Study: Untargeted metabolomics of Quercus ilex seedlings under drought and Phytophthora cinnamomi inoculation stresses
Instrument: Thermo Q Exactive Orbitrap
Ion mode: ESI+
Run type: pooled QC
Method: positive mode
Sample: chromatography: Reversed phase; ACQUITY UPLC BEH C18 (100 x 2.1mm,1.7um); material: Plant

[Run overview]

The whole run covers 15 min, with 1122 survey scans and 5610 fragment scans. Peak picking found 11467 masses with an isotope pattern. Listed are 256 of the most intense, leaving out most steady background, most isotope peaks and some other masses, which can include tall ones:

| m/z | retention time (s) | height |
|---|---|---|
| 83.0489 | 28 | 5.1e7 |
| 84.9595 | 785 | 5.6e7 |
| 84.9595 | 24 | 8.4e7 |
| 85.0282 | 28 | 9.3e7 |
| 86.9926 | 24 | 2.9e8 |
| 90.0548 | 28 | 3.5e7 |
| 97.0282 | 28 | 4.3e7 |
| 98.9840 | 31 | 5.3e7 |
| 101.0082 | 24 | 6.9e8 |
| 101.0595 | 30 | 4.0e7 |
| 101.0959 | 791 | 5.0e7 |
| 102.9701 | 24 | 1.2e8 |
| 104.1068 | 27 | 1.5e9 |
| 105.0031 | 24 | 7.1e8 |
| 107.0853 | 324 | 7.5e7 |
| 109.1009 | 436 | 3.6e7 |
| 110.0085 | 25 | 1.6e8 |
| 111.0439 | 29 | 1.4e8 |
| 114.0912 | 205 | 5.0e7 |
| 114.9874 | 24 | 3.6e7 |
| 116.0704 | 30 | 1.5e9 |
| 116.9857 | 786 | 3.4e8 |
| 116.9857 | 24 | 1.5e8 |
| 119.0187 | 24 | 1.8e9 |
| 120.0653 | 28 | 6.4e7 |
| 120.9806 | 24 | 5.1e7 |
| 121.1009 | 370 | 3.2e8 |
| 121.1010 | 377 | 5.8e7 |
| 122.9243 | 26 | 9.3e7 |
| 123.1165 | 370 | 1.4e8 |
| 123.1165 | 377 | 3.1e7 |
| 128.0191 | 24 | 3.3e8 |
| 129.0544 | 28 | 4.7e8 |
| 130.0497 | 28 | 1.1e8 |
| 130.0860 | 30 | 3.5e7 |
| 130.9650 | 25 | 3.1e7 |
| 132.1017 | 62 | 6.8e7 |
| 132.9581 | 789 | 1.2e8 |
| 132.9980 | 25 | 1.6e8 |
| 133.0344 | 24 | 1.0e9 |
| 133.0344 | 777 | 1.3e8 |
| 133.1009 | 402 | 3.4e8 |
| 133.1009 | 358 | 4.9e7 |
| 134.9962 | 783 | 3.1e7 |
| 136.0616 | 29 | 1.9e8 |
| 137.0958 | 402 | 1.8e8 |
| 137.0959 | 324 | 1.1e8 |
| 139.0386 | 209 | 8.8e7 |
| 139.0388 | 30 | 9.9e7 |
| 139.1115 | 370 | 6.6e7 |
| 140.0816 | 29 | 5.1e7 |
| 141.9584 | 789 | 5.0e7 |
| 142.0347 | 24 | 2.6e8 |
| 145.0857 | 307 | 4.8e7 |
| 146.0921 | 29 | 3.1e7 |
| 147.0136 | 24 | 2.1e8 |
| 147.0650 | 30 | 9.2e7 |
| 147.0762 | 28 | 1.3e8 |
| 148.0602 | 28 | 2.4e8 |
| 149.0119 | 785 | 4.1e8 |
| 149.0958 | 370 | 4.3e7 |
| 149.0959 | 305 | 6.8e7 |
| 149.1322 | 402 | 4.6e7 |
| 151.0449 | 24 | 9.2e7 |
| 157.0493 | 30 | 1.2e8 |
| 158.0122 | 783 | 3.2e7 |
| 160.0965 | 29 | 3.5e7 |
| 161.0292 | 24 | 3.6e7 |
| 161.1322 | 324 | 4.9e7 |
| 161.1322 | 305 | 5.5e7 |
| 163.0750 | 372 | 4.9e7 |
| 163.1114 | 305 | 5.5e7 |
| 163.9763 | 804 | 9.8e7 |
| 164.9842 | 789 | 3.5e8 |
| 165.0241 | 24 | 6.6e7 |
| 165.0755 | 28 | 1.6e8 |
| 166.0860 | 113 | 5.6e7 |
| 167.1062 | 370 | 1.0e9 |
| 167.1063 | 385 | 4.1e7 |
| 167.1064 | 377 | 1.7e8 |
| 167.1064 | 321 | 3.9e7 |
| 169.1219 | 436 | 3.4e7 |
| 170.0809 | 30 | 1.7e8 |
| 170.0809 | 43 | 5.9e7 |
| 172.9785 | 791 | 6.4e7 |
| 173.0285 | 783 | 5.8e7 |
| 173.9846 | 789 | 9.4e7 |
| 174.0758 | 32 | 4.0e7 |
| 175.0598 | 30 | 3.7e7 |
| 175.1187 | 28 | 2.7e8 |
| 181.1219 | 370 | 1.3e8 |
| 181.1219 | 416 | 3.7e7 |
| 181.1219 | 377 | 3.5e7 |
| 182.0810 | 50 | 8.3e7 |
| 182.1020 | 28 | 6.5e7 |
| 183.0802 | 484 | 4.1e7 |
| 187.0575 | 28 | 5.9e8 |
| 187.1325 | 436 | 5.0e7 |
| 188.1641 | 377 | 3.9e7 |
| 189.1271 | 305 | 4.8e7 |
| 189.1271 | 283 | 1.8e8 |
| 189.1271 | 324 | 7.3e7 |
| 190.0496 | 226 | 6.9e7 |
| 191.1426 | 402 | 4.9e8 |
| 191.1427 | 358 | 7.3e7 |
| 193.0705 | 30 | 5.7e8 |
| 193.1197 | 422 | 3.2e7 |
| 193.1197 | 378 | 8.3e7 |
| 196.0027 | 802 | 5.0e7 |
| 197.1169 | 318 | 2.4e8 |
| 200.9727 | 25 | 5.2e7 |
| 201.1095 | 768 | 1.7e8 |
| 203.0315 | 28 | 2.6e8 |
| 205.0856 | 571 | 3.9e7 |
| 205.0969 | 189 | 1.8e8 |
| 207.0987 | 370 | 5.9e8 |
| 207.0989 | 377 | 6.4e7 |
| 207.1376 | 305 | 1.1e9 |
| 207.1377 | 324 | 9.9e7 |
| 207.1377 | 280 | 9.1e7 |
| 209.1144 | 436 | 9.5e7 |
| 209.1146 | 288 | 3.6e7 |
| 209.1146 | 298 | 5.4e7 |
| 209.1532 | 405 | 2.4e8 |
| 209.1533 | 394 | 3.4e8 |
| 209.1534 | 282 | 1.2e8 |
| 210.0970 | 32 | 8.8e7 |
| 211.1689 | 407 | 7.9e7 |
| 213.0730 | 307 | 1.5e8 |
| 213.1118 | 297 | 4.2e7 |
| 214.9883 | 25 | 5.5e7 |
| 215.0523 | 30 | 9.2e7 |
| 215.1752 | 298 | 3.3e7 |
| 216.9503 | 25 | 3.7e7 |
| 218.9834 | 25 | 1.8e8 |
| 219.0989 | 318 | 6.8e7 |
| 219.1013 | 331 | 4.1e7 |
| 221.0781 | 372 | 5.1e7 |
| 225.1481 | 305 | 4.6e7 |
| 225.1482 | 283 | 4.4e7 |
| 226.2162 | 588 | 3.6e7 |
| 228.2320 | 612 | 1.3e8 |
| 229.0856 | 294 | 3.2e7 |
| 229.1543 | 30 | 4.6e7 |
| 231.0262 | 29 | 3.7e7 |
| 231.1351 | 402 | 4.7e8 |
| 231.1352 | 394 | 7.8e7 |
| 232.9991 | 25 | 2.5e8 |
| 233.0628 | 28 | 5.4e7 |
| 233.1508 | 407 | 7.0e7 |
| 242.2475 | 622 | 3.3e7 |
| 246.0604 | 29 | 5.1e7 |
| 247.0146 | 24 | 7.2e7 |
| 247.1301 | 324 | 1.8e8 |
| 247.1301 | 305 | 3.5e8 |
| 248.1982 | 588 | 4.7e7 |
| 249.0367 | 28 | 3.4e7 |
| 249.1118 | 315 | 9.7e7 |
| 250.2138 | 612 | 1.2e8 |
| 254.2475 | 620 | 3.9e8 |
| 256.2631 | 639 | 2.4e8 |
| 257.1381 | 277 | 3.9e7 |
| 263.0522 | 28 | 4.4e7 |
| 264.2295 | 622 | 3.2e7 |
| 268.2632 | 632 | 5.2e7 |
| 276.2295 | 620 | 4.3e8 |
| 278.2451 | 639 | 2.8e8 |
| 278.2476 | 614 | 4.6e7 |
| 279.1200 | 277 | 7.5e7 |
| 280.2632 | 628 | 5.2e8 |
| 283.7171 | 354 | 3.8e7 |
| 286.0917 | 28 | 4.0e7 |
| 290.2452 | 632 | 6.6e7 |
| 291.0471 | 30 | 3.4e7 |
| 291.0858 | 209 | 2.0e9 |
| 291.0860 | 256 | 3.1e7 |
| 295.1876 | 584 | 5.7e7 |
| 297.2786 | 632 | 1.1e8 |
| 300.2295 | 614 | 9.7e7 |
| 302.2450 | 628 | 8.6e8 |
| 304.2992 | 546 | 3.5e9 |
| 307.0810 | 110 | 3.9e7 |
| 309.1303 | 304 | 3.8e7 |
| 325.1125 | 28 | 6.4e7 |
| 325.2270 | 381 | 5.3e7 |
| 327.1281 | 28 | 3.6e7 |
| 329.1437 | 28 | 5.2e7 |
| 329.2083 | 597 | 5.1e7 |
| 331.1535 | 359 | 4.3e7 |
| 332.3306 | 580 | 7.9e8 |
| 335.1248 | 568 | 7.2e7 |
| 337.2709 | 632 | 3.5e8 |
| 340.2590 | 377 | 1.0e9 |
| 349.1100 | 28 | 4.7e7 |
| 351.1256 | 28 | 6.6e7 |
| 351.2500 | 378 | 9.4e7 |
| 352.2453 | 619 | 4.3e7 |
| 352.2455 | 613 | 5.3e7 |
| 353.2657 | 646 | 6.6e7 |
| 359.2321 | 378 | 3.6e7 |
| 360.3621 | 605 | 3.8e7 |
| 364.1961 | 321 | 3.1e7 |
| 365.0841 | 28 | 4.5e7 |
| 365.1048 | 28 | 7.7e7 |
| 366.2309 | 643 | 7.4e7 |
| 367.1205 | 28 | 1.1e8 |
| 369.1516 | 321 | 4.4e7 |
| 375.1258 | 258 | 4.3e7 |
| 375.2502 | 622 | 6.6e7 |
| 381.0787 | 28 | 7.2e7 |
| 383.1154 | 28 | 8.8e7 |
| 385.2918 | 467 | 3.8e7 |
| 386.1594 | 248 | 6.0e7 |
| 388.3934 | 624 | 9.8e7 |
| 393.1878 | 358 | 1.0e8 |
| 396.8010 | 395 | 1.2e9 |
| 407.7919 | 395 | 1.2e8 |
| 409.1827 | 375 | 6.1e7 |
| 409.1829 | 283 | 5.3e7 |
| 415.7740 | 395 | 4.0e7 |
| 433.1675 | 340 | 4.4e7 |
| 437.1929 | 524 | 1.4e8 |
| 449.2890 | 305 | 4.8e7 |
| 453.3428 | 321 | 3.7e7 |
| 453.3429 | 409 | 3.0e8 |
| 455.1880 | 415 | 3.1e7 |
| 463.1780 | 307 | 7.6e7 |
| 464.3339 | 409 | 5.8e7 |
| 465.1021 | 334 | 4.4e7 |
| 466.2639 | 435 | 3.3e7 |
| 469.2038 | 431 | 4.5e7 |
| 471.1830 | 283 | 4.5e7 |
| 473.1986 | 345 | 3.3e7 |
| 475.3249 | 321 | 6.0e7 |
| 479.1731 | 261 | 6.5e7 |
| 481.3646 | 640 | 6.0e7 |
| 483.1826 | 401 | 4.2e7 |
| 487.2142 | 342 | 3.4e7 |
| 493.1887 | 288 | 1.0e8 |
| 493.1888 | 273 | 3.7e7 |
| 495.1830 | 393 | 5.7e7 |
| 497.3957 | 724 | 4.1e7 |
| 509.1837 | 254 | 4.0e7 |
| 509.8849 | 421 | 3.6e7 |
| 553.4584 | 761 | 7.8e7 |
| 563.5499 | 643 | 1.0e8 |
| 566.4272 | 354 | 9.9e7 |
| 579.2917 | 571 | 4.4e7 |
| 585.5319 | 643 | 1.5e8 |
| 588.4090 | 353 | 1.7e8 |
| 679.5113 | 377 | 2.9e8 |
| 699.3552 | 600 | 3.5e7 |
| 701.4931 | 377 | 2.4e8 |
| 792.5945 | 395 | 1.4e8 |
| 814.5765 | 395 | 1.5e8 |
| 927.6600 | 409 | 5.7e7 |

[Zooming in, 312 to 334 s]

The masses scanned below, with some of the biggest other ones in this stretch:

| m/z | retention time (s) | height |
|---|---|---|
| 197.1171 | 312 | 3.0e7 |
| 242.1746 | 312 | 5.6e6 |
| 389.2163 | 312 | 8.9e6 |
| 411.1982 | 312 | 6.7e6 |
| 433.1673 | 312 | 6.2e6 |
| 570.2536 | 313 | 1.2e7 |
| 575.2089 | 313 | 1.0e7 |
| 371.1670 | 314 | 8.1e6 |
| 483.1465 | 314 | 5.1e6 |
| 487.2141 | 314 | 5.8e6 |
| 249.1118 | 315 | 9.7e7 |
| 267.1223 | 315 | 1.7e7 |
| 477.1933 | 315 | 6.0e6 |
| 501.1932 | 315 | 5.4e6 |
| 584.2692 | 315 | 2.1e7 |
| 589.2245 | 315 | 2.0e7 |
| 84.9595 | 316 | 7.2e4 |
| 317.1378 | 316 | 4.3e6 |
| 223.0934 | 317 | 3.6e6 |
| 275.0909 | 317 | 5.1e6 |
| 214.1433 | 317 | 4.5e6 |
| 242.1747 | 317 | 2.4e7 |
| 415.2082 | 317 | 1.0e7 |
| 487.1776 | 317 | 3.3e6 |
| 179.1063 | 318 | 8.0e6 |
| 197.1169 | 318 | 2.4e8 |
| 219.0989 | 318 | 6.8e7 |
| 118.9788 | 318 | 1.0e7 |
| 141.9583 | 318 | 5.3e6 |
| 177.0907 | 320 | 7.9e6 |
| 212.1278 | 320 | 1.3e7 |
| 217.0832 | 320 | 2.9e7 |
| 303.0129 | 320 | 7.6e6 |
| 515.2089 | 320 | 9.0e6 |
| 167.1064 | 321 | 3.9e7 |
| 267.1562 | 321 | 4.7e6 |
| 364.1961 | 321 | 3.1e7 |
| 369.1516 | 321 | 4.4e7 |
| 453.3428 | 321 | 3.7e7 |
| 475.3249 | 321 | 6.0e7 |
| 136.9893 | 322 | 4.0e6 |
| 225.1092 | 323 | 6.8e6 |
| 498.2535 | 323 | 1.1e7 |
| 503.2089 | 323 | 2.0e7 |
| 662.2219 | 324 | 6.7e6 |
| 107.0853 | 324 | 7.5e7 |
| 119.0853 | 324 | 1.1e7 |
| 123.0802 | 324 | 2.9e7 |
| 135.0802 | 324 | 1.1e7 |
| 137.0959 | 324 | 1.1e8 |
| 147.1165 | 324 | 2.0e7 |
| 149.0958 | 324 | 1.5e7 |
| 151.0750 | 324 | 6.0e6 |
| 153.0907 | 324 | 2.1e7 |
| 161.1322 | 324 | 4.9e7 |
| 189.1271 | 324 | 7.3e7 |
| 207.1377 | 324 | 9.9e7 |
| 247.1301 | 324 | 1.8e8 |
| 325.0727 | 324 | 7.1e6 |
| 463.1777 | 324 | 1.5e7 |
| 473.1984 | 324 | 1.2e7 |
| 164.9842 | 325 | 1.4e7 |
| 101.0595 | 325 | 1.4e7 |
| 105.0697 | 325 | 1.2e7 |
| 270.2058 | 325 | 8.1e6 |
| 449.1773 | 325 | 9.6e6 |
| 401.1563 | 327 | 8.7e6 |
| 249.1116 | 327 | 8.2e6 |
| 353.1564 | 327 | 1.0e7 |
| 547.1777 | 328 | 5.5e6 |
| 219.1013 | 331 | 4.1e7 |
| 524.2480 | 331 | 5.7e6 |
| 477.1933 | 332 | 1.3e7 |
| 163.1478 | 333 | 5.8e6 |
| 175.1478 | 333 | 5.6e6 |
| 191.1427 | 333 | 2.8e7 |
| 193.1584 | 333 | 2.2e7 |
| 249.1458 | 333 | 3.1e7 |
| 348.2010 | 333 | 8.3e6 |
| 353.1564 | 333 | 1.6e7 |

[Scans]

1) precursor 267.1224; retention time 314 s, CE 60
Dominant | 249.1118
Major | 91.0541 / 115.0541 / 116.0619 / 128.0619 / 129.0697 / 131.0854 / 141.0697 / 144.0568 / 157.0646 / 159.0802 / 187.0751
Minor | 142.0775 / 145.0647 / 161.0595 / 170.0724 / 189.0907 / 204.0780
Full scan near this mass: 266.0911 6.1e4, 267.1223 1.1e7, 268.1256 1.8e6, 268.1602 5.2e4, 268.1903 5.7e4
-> The ion is C14H19O5+. (p = 1.00).
Assigned peaks:
  249.1118 = C14H17O4+ loss of H2O
  204.0780 = C12H12O3+•
  189.0907 = C12H13O2+ loss of C2H6O3
  187.0751 = C12H11O2+
  170.0724 = C12H10O+•
  161.0595 = C10H9O2+ loss of C4H10O3
  159.0802 = C11H11O+ loss of C3H8O4
  157.0646 = C11H9O+
  145.0647 = C10H9O+ loss of C4H10O4
  144.0568 = C10H8O+•
  141.0697 = C11H9+
  131.0854 = C10H11+ loss of C4H8O5
  129.0697 = C10H9+ loss of C4H10O5
  128.0619 = C10H8+•
  116.0619 = C9H8+•
  115.0541 = C9H7+ loss of C5H12O5
  91.0541 = C7H7+ loss of C7H12O5

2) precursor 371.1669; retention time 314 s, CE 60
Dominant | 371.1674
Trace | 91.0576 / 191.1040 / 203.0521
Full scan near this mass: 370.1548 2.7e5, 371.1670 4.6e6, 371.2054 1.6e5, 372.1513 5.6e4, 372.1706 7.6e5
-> Ion C16H28NaO8+, likely [M+Na]+ of C16H28O8; structure open. (p = 0.99).
Assigned peaks:
  371.1674 = precursor
  203.0521 = C6H12NaO6+ loss of C10H16O2
  191.1040 = C10H16NaO2+ loss of C6H12O6

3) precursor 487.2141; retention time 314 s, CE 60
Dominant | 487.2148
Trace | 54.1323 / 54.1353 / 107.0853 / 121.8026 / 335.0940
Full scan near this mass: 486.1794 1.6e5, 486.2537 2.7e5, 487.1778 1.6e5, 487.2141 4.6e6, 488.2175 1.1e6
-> The ion is C21H36NaO11+. This scan alone may not settle the call.

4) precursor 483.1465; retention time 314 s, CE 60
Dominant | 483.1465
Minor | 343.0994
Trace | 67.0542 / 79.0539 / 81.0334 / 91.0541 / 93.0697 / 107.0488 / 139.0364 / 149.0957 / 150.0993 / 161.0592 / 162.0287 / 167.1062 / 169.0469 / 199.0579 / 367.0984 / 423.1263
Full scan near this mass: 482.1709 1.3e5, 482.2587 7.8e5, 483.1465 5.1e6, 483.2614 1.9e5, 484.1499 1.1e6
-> Ion C20H28NaO12+, likely [M+Na]+ of C20H28O12; structure open. (p = 0.96).
Assigned peaks:
  483.1465 = precursor
  423.1263 = C18H24NaO10+ loss of C2H4O2
  367.0984 = C15H20NaO9+ loss of C5H8O3
  343.0994 = C13H20NaO9+ loss of C7H8O3
  199.0579 = C7H12NaO5+
  169.0469 = C6H10NaO4+
  167.1062 = C10H15O2+
  162.0287 = C7H7NaO3+•
  161.0592 = C10H9O2+
  149.0957 = C10H13O+
  139.0364 = C5H8NaO3+
  107.0488 = C7H7O+
  93.0697 = C7H9+
  91.0541 = C7H7+
  81.0334 = C5H5O+
  79.0539 = C6H7+
  67.0542 = C5H7+

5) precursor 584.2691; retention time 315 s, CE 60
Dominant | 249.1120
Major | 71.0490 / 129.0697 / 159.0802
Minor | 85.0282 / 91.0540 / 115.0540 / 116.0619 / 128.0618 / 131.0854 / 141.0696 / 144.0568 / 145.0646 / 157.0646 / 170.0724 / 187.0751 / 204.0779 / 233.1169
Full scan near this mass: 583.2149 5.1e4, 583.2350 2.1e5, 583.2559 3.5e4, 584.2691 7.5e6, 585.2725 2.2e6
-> [M+NH4]+ of C28H38O12; a weak lead is COc1cc(C2c3c(cc(OC)c(O)c3OC)CC(CO)C2COC2OC(C)C(O)C(O)C2O)cc(OC)c1O or something close to it. (p = 0.52). Likely class: Lignan glycosides.
Possible structures for C28H38O12 [M+NH4]+ (probability):
  COc1cc(C2c3c(cc(OC)c(O)c3OC)CC(CO)C2COC2OC(C)C(O)C(O)C2O)cc(OC)c1O: 14%
  COc1cc(C2c3c(cc(OC)c(O)c3OC)CC(COC3OC(C)C(O)C(O)C3O)C2CO)cc(OC)c1O: 10%
  none of these: 76%
Assigned peaks:
  249.1120 = C14H17O4+
  233.1169 = C14H17O3+
  187.0751 = C12H11O2+
  159.0802 = C11H11O+
  157.0646 = C11H9O+
  145.0646 = C10H9O+
  141.0696 = C11H9+
  131.0854 = C10H11+
  129.0697 = C10H9+
  128.0618 = C10H8+•
  115.0540 = C9H7+
  91.0540 = C7H7+
  85.0282 = C4H5O2+
  71.0490 = C4H7O+

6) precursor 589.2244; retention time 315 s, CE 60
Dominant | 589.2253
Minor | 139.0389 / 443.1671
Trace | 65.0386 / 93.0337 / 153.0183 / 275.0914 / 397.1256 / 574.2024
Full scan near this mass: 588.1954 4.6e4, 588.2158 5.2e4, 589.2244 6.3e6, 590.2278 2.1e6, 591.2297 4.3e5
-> Elutes with scan 5, and the two masses fit one molecule, C28H38O12, as [M+NH4]+ there and [M+Na]+ here. The ion is then C28H38NaO12+.
Assigned peaks:
  589.2253 = precursor
  574.2024 = C27H35NaO12+•
  443.1671 = C22H28NaO8+ loss of C6H10O4
  397.1256 = C20H22NaO7+ loss of C8H16O5
  275.0914 = C15H15O5+
  153.0183 = C7H5O4+
  139.0389 = C7H7O3+
  93.0337 = C6H5O+
  65.0386 = C5H5+

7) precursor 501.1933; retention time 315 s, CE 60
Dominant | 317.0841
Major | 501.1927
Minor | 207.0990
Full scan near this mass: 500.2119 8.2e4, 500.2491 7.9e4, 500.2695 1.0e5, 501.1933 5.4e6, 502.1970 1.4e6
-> Ion C21H34NaO12+, likely [M+Na]+ of C21H34O12; structure open. (p = 0.99).
Possible structures for C21H34O12 [M+Na]+ (probability):
  CC(C)(O)C1CC=C(C(=O)OC2OC(COC3OCC(O)C(O)C3O)C(O)C(O)C2O)CC1: 16%
  none of these: 84%
Assigned peaks:
  501.1927 = precursor
  317.0841 = C11H18NaO9+ loss of C10H16O3
  207.0990 = C10H16NaO3+

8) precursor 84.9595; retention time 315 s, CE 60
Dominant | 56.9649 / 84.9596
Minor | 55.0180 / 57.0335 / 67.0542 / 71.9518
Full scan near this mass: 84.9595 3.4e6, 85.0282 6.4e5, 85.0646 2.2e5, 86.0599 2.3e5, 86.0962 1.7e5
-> Likely inorganic or metal-containing ion. (p = 0.80)

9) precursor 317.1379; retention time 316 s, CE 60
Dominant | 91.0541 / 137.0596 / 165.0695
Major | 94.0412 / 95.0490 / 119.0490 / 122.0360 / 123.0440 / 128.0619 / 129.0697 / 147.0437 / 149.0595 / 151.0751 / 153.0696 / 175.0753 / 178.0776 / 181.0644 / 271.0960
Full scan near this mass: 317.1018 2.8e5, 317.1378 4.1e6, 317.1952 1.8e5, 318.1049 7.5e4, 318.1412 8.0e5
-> The ion is C18H21O5+. (p = 1.00).
Assigned peaks:
  271.0960 = C16H15O4+ loss of C2H6O
  181.0644 = C13H9O+ loss of C5H12O4
  178.0776 = C14H10+•
  175.0753 = C11H11O2+ loss of C7H10O3
  165.0695 = C13H9+ loss of C5H12O5
  153.0696 = C12H9+ loss of C6H12O5
  151.0751 = C9H11O2+ loss of C9H10O3
  149.0595 = C9H9O2+ loss of C9H12O3
  147.0437 = C9H7O2+ loss of C9H14O3
  137.0596 = C8H9O2+ loss of C10H12O3
  129.0697 = C10H9+ loss of C8H12O5
  128.0619 = C10H8+•
  123.0440 = C7H7O2+ loss of C11H14O3
  122.0360 = C7H6O2+•
  119.0490 = C8H7O+ loss of C10H14O4
  95.0490 = C6H7O+
  94.0412 = C6H6O+•
  91.0541 = C7H7+

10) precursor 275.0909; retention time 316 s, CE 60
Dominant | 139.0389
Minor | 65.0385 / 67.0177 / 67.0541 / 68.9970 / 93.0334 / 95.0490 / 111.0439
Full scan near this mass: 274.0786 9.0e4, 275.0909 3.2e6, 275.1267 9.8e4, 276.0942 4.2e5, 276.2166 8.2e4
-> Ion C15H15O5+, likely [M+H]+ of C15H14O5; structure open. (p = 0.98).
Assigned peaks:
  139.0389 = C7H7O3+ loss of C8H8O2
  111.0439 = C6H7O2+ loss of C9H8O3
  95.0490 = C6H7O+ loss of C9H8O4
  93.0334 = C6H5O+ loss of C9H10O4
  68.9970 = C3HO2+
  67.0541 = C5H7+
  67.0177 = C4H3O+
  65.0385 = C5H5+

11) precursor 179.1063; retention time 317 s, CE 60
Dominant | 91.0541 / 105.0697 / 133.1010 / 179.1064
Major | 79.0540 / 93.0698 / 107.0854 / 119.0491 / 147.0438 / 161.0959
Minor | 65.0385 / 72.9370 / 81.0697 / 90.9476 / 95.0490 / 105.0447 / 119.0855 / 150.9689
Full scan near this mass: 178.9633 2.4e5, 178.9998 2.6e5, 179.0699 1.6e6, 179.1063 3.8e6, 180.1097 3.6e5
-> Ion C11H15O2+, likely [M+H]+ of C11H14O2; structure open. (p = 0.83).
Assigned peaks:
  179.1064 = precursor
  161.0959 = C11H13O+ loss of H2O
  133.1010 = C10H13+ loss of CH2O2
  119.0855 = C9H11+ loss of C2H4O2
  119.0491 = C8H7O+ loss of C3H8O
  107.0854 = C8H11+ loss of C3H4O2
  105.0697 = C8H9+ loss of C3H6O2
  95.0490 = C6H7O+ loss of C5H8O
  93.0698 = C7H9+ loss of C4H6O2
  91.0541 = C7H7+ loss of C4H8O2
  81.0697 = C6H9+ loss of C5H6O2
  79.0540 = C6H7+ loss of C5H8O2
  65.0385 = C5H5+ loss of C6H10O2

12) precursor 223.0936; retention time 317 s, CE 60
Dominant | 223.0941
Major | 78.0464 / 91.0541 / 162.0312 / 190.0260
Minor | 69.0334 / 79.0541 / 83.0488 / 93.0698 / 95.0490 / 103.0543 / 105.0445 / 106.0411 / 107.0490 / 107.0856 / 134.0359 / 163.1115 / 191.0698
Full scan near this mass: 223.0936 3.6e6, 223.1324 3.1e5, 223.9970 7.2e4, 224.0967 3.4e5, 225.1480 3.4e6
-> Ion C10H16NaO4+, likely [M+Na]+ of C10H16O4; structure open. (p = 0.79).
Assigned peaks:
  223.0941 = precursor
  107.0856 = C8H11+ loss of C2H5NaO4
  107.0490 = C7H7O+
  106.0411 = C7H6O+•
  103.0543 = C8H7+
  95.0490 = C6H7O+ loss of C4H9NaO3
  93.0698 = C7H9+ loss of C3H7NaO4
  91.0541 = C7H7+
  83.0488 = C5H7O+ loss of C5H9NaO3
  79.0541 = C6H7+ loss of C4H9NaO4
  78.0464 = C6H6+•
  69.0334 = C4H5O+ loss of C6H11NaO3

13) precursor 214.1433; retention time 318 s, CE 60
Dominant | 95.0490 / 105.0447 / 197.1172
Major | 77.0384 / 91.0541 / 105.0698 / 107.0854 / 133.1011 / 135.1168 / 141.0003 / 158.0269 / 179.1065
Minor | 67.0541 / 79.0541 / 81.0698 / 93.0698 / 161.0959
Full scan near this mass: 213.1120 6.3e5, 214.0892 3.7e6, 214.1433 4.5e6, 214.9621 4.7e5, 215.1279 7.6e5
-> Ion C11H20NO3+, likely [M+NH4]+ of C11H16O3; structure open. (p = 0.89).
Possible structures for C11H16O3 [M+NH4]+ (probability):
  Loliolide, CC1(C)CC(O)CC2(C)OC(=O)C=C12: 44%
  8-hydroxy-5,5-dimethyl-4-oxatricyclo[5.2.1.02,6]decan-3-one, CC1(C)OC(=O)C2C3CC(O)C(C3)C21: 12%
  none of these: 44%
Assigned peaks:
  197.1172 = C11H17O3+ loss of NH3
  179.1065 = C11H15O2+ loss of H2O + NH3
  161.0959 = C11H13O+ loss of 2 H2O + NH3
  135.1168 = C10H15+ loss of CH5NO3
  133.1011 = C10H13+
  107.0854 = C8H11+ loss of C3H9NO3
  105.0698 = C8H9+
  95.0490 = C6H7O+ loss of C5H13NO2
  93.0698 = C7H9+ loss of C4H11NO3
  91.0541 = C7H7+
  81.0698 = C6H9+ loss of C5H11NO3
  79.0541 = C6H7+ loss of C5H13NO3
  77.0384 = C6H5+
  67.0541 = C5H7+ loss of C6H13NO3

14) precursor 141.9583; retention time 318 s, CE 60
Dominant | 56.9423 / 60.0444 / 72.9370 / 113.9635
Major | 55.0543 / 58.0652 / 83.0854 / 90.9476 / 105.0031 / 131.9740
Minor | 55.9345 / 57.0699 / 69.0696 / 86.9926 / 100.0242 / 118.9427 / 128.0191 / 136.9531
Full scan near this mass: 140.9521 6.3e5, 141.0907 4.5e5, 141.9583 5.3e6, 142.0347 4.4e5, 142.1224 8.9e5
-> Likely inorganic or metal-containing ion. (p = 0.80)

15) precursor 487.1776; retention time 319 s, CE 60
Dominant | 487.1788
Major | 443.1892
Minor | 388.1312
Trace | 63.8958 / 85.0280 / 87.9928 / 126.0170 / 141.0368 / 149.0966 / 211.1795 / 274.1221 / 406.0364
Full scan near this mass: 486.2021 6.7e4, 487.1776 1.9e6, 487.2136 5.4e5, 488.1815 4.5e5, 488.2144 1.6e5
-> Neutral losses: CO2 to 443.1892. Fragments with one fitting formula: 85.0280 C4H5O2+.

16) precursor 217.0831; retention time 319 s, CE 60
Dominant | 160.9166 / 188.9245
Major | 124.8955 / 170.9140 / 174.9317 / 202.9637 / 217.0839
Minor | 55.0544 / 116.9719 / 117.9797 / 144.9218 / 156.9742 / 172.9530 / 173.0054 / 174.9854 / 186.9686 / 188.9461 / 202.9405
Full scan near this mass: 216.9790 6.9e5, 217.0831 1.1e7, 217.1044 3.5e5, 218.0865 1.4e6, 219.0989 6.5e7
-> The ion is C11H14NaO3+. This ion alone may not settle the call. Some main peaks are unassigned, so the spectrum may be mixed.

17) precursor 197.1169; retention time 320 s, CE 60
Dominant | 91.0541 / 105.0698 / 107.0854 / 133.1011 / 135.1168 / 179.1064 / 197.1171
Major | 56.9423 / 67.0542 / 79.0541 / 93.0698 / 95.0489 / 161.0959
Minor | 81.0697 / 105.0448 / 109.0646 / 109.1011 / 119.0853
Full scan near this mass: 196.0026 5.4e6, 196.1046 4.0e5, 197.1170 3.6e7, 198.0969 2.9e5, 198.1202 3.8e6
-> Elutes with scan 13, and together they fit one molecule, C11H16O3, as [M+NH4]+ there and [M+H]+ here. Neutral formula C11H16O3 ([M+H]+); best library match Loliolide, SMILES CC1(C)CC(O)CC2(C)OC(=O)C=C12. Compound class: Benzofurans.
Assigned peaks:
  197.1171 = precursor
  179.1064 = C11H15O2+ loss of H2O
  161.0959 = C11H13O+ loss of 2 H2O
  135.1168 = C10H15+ loss of CH2O3
  133.1011 = C10H13+ loss of CH2O2 + H2O
  119.0853 = C9H11+ loss of C2H6O3
  109.1011 = C8H13+ loss of C3H4O3
  109.0646 = C7H9O+ loss of C4H8O2
  107.0854 = C8H11+ loss of C3H6O3
  105.0698 = C8H9+ loss of C3H8O3
  95.0489 = C6H7O+ loss of C5H10O2
  93.0698 = C7H9+ loss of C4H8O3
  91.0541 = C7H7+ loss of C4H10O3
  81.0697 = C6H9+ loss of C5H8O3
  79.0541 = C6H7+ loss of C5H10O3

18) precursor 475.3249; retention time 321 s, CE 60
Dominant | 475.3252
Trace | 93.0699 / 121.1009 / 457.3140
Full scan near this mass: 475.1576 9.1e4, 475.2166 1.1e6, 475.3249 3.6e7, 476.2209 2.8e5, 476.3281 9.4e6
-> Likely O=C1CCCCCNC(=O)CCCCCNC(=O)CCCCCNC(=O)CCCCCN1 (C24H44N4O4, [M+Na]+). This ion alone may not settle the call. (p = 0.73).
Assigned peaks:
  475.3252 = precursor
  457.3140 = C24H42N4NaO3+ loss of H2O
  121.1009 = C9H13+
  93.0699 = C7H9+

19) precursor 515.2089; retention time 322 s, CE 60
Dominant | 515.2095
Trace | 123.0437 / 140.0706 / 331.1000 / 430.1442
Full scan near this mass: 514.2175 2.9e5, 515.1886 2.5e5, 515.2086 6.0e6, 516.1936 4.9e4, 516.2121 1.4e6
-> Tentative composition C22H36NaO12+. (p = 0.54).
Assigned peaks:
  515.2095 = precursor
  430.1442 = C17H27NaO11+•
  331.1000 = C12H20NaO9+ loss of C10H16O3
  123.0437 = C7H7O2+

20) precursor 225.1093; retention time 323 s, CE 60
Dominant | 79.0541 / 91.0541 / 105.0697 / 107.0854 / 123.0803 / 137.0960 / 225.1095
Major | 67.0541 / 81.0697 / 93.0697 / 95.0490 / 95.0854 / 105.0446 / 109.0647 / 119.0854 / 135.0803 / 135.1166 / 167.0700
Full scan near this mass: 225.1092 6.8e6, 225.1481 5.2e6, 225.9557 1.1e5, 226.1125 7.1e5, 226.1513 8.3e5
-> Ion C10H18NaO4+, likely [M+Na]+ of C10H18O4; structure open. This scan alone may not settle the call. (p = 0.88).
Assigned peaks:
  225.1095 = precursor
  137.0960 = C9H13O+
  135.0803 = C9H11O+
  123.0803 = C8H11O+
  119.0854 = C9H11+
  109.0647 = C7H9O+
  107.0854 = C8H11+
  105.0697 = C8H9+
  95.0854 = C7H11+ loss of C3H7NaO4
  95.0490 = C6H7O+
  93.0697 = C7H9+
  91.0541 = C7H7+
  81.0697 = C6H9+ loss of C4H9NaO4
  79.0541 = C6H7+
  67.0541 = C5H7+ loss of C5H11NaO4

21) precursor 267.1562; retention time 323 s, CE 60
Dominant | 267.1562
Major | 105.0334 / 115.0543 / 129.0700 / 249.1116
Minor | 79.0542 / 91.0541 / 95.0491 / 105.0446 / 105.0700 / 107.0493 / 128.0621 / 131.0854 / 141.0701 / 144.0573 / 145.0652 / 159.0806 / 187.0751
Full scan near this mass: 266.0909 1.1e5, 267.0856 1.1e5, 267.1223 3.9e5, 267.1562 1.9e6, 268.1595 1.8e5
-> Fragments with one fitting formula: 105.0446 C6H5N2+.

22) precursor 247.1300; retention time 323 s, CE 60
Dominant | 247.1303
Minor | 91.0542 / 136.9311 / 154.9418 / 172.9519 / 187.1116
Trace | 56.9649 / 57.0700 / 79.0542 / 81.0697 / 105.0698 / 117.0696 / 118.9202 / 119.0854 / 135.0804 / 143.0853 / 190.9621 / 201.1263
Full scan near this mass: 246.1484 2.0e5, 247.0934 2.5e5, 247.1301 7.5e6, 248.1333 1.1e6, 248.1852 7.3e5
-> Ion C13H20NaO3+, likely [M+Na]+ of C13H20O3; structure open. This ion alone may not settle the call. (p = 0.75).
Assigned peaks:
  247.1303 = precursor
  187.1116 = C13H15O+
  143.0853 = C11H11+
  135.0804 = C9H11O+ loss of C4H9NaO2
  119.0854 = C9H11+ loss of C4H9NaO3
  117.0696 = C9H9+
  105.0698 = C8H9+ loss of C5H11NaO3
  91.0542 = C7H7+ loss of C6H13NaO3
  81.0697 = C6H9+ loss of C7H11NaO3
  79.0542 = C6H7+ loss of C7H13NaO3
  57.0700 = C4H9+ loss of C9H11NaO3

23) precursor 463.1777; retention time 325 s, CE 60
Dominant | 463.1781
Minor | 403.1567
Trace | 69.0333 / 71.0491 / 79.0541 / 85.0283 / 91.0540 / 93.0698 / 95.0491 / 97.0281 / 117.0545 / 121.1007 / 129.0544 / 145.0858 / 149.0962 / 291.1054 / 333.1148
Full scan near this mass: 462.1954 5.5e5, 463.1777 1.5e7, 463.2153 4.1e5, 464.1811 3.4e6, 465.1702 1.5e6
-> Neutral losses: C2H4O2 to 403.1567. Candidate ion formulas, none certain: C24H31O7S+ 0.54; C18H32NaO12+ 0.35. Top candidate: [M+H]+ of C24H30O7S. If C24H31O7S+: assigned product ions: 403.1567 C22H27O5S+, 333.1148 C18H21O4S+, 291.1054 C16H19O3S+, 149.0962 C10H13O+, 145.0858 C7H13O3+, 129.0544 C6H9O3+, 121.1007 C9H13+, 117.0545 C5H9O3+, 97.0281 C5H5O2+, 95.0491 C6H7O+, 93.0698 C7H9+, 91.0540 C7H7+, 85.0283 C4H5O2+, 79.0541 C6H7+, 71.0491 C4H7O+, 69.0333 C4H5O+.

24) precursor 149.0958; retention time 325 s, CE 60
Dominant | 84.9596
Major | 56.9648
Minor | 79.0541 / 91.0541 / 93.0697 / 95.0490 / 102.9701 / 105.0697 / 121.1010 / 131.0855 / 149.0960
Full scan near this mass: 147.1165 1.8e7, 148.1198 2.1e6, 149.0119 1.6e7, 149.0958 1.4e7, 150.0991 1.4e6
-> The ion is C10H13O+. Some main peaks are unassigned, so the spectrum may be mixed. The spectrum may be mixed.

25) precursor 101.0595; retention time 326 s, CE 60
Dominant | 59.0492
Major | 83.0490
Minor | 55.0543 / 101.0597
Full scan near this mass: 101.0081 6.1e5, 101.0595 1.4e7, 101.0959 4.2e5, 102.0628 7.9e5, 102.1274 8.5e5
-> The ion is C5H9O2+. (p = 1.00).
Assigned peaks:
  101.0597 = precursor
  83.0490 = C5H7O+ loss of H2O
  59.0492 = C3H7O+ loss of C2H2O
  55.0543 = C4H7+ loss of CH2O2

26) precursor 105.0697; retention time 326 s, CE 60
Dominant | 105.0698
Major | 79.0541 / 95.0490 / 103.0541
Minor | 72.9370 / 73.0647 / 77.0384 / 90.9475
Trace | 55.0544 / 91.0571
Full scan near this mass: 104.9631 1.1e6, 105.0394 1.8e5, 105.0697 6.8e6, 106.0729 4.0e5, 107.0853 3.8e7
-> Appears at about the same time as scan 22, whose fragments include this mass, so it may be a piece broken off in the ion source. Going by this scan only: The ion is C8H9+.

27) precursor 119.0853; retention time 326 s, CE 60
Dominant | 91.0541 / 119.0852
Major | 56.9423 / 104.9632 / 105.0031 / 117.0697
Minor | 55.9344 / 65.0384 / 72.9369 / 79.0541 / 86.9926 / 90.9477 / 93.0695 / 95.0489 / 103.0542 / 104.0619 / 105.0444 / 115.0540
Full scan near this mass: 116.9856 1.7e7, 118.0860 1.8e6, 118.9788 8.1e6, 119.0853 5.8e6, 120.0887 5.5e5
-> Appears at about the same time as scan 22, which has this ion among its fragments, so it may be a piece broken off in the ion source. Without that clue: Tentative composition C9H11+. (p = 0.50) The spectrum may be mixed.
Assigned peaks:
  119.0852 = precursor
  104.0619 = C8H8+•
  103.0542 = C8H7+ loss of CH4
  93.0695 = C7H9+ loss of C2H2
  91.0541 = C7H7+ loss of C2H4
  79.0541 = C6H7+ loss of C3H4
  65.0384 = C5H5+ loss of C4H6

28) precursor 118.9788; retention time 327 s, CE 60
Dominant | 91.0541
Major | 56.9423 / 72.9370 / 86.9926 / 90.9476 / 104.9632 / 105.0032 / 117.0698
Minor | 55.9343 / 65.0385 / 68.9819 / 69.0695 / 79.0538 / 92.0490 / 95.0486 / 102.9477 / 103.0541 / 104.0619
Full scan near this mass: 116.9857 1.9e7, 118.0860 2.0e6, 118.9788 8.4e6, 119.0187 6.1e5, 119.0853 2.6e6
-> Likely iron adduct ion: FeC2H7O2+. (p = 0.97)

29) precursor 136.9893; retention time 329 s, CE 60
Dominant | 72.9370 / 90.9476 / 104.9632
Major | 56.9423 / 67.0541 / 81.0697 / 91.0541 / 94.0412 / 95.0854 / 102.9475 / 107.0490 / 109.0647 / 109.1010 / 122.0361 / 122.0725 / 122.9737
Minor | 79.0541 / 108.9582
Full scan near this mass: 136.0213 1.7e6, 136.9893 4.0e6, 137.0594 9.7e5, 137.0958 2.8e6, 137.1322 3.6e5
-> Likely inorganic or metal-containing ion. (p = 0.80) The spectrum may be mixed.

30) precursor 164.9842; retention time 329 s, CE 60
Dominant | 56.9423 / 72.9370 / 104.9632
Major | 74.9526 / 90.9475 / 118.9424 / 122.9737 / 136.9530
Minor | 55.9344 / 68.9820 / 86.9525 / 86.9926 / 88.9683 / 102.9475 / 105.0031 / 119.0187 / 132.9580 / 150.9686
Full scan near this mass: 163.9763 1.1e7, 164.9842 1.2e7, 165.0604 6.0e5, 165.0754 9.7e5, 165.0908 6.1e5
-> Likely inorganic or metal-containing ion. (p = 0.80)

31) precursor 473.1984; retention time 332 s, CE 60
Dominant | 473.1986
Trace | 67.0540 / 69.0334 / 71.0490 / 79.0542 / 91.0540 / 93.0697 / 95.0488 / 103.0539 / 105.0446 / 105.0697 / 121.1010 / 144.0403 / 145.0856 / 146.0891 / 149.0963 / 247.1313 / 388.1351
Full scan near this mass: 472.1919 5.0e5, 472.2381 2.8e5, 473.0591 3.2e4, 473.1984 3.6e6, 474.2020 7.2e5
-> Ion C20H34NaO11+, likely [M+Na]+ of C20H34O11; structure open. This scan alone may not settle the call. (p = 0.92).
Possible structures for C20H34O11 [M+Na]+ (probability):
  CC(CC=CCC(C)C(CC(=O)O)OC1OC(CO)C(O)C(O)C1O)C(O)CC(=O)O: 14%
  none of these: 86%
Assigned peaks:
  473.1986 = precursor
  149.0963 = C10H13O+
  145.0856 = C7H13O3+
  121.1010 = C9H13+
  105.0697 = C8H9+
  103.0539 = C8H7+
  95.0488 = C6H7O+
  93.0697 = C7H9+
  91.0540 = C7H7+
  79.0542 = C6H7+
  71.0490 = C4H7O+
  69.0334 = C4H5O+
  67.0540 = C5H7+

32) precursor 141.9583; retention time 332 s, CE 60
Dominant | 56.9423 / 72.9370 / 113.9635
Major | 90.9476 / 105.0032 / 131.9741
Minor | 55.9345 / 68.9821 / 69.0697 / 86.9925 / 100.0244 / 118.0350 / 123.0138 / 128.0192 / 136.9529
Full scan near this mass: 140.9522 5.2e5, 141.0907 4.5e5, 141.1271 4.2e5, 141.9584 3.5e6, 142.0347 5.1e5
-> Likely inorganic or metal-containing ion. (p = 0.80)

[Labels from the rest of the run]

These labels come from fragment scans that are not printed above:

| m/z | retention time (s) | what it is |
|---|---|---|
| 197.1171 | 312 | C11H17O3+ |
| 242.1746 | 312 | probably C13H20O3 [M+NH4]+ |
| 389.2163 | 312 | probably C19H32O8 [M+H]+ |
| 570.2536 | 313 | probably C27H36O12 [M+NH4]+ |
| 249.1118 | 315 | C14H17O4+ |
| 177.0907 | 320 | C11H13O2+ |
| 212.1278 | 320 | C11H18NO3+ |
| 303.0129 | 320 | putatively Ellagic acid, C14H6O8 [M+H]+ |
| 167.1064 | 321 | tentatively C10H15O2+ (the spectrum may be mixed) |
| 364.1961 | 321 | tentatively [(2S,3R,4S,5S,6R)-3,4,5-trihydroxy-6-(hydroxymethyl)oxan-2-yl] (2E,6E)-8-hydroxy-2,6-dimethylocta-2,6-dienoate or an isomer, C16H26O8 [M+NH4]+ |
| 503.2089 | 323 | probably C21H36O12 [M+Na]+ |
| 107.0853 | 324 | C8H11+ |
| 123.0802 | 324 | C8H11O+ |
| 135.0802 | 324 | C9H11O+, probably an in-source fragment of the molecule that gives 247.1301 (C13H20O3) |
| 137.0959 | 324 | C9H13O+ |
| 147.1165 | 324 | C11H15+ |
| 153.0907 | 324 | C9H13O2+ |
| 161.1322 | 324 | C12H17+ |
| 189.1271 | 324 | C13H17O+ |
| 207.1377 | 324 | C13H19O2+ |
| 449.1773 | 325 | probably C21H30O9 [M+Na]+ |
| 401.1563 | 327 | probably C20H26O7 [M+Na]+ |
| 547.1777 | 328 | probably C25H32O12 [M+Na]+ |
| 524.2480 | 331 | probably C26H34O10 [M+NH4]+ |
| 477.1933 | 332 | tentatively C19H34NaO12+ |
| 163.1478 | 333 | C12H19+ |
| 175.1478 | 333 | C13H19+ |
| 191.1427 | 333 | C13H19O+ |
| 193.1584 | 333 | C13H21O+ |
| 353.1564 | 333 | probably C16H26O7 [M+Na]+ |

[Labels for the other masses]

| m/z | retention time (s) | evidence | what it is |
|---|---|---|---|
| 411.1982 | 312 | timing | probably [M+Na]+ of the molecule that gives 389.2163 (C19H32O8) |
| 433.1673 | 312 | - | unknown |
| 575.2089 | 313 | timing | probably [M+Na]+ of the molecule that gives 570.2536 (C27H36O12) |
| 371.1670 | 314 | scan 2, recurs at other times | probably C16H28O8 [M+Na]+ (perhaps background, or a peak's tail) |
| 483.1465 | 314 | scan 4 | probably C20H28O12 [M+Na]+ |
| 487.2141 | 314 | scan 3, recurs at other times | probably C21H36NaO11+ (perhaps background, or a peak's tail) |
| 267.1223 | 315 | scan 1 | C14H19O5+ |
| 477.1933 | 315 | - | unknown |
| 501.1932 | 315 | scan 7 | probably C21H34O12 [M+Na]+ |
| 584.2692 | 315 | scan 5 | tentatively COc1cc(C2c3c(cc(OC)c(O)c3OC)CC(CO)C2COC2OC(C)C(O)C(O)C2O)cc(OC)c1O or an isomer, C28H38O12 [M+NH4]+ |
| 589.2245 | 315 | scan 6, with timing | probably [M+Na]+ of the molecule that gives 584.2692 (C28H38O12) |
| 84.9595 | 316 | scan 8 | probably an inorganic or metal-containing ion |
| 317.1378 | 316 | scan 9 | C18H21O5+ |
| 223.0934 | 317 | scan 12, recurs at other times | probably C10H16O4 [M+Na]+ (perhaps background, or a peak's tail) |
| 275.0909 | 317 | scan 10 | probably C15H14O5 [M+H]+ |
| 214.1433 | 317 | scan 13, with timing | probably [M+NH4]+ of the molecule that gives 197.1169 (putatively Loliolide) |
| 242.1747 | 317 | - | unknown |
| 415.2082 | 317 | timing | probably [2M+Na]+ of the molecule that gives 197.1169 (putatively Loliolide) |
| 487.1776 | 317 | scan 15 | unknown |
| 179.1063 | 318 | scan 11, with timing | probably [M+H-H2O]+ of the molecule that gives 197.1169 (putatively Loliolide) |
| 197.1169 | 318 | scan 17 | putatively Loliolide, C11H16O3 [M+H]+ |
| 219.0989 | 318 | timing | probably [M+Na]+ of the molecule that gives 197.1169 (putatively Loliolide) |
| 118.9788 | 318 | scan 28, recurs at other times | probably an iron adduct ion (perhaps background, or a peak's tail) |
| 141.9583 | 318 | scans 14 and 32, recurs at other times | probably an inorganic or metal-containing ion (perhaps background, or a peak's tail) |
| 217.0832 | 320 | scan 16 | probably C11H14NaO3+ (the spectrum may be mixed) |
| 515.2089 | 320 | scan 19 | tentatively C22H36NaO12+ |
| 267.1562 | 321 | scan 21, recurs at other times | unknown (perhaps background, or a peak's tail) |
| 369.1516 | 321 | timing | probably [M+Na]+ of the molecule that gives 364.1961 (C16H26O8) |
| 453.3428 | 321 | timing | probably [M+H]+ of the molecule that gives 475.3249 (likely O=C1CCCCCNC(=O)CCCCCNC(=O)CCCCCNC(=O)CCCCCN1), usually a lab contaminant |
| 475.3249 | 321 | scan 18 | likely O=C1CCCCCNC(=O)CCCCCNC(=O)CCCCCNC(=O)CCCCCN1, C24H44N4O4 [M+Na]+, usually a lab contaminant |
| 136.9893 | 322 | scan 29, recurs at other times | probably an inorganic or metal-containing ion (perhaps background, or a peak's tail) |
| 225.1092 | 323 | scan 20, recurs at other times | probably C10H18O4 [M+Na]+ (perhaps background, or a peak's tail) |
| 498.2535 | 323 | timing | probably [M+NH4]+ of the molecule that gives 503.2089 (C21H36O12) |
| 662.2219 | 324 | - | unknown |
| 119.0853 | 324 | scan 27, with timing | C9H11+, probably an in-source fragment of the molecule that gives 247.1301 (C13H20O3) |
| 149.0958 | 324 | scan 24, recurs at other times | probably C10H13O+ (the spectrum may be mixed) (perhaps background, or a peak's tail) |
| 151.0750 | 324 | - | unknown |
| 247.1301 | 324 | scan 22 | probably C13H20O3 [M+Na]+ |
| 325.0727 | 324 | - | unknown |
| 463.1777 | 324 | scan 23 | unknown |
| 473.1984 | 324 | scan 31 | probably C20H34O11 [M+Na]+, in a PEG-type series, so probably a contaminant |
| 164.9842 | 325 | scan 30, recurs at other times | probably an inorganic or metal-containing ion (perhaps background, or a peak's tail) |
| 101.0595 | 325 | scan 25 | C5H9O2+ |
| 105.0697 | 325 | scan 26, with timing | C8H9+, probably an in-source fragment of the molecule that gives 247.1301 (C13H20O3) |
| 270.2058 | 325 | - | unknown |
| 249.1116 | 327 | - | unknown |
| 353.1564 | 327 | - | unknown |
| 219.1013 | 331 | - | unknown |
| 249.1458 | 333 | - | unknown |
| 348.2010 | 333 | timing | probably [M+NH4]+ of the molecule that gives 353.1564 (C16H26O7) |

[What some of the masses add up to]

- At 312 s, 2 masses probably come from one molecule, C19H32O8: 389.2163 [M+H]+ and 411.1982 [M+Na]+.
- At 313 s, 2 masses probably come from one molecule, C27H36O12: 570.2536 [M+NH4]+ and 575.2089 [M+Na]+.
- At 315 s, 2 masses probably come from one molecule, tentatively COc1cc(C2c3c(cc(OC)c(O)c3OC)CC(CO)C2COC2OC(C)C(O)C(O)C2O)cc(OC)c1O or an isomer (C28H38O12): 584.2692 [M+NH4]+ and 589.2245 [M+Na]+.
- At 318 s, 5 masses probably come from one molecule, putatively Loliolide (C11H16O3): 197.1169 [M+H]+, 219.0989 [M+Na]+, 214.1433 [M+NH4]+, 179.1063 [M+H-H2O]+ and 415.2082 [2M+Na]+.
- At 321 s, 2 masses probably come from one molecule, likely O=C1CCCCCNC(=O)CCCCCNC(=O)CCCCCNC(=O)CCCCCN1 (C24H44N4O4), usually a lab contaminant: 475.3249 [M+Na]+ and 453.3428 [M+H]+.
- At 321 s, 2 masses probably come from one molecule, tentatively [(2S,3R,4S,5S,6R)-3,4,5-trihydroxy-6-(hydroxymethyl)oxan-2-yl] (2E,6E)-8-hydroxy-2,6-dimethylocta-2,6-dienoate or an isomer (C16H26O8): 364.1961 [M+NH4]+ and 369.1516 [M+Na]+.
- At 323 s, 2 masses probably come from one molecule, C21H36O12: 503.2089 [M+Na]+ and 498.2535 [M+NH4]+.
- At 324 s, 4 masses probably come from one molecule, C13H20O3: 247.1301 [M+Na]+, 105.0697 fragment, 119.0853 fragment and 135.0802 fragment.
- At 333 s, 2 masses probably come from one molecule, C16H26O7: 353.1564 [M+Na]+ and 348.2010 [M+NH4]+.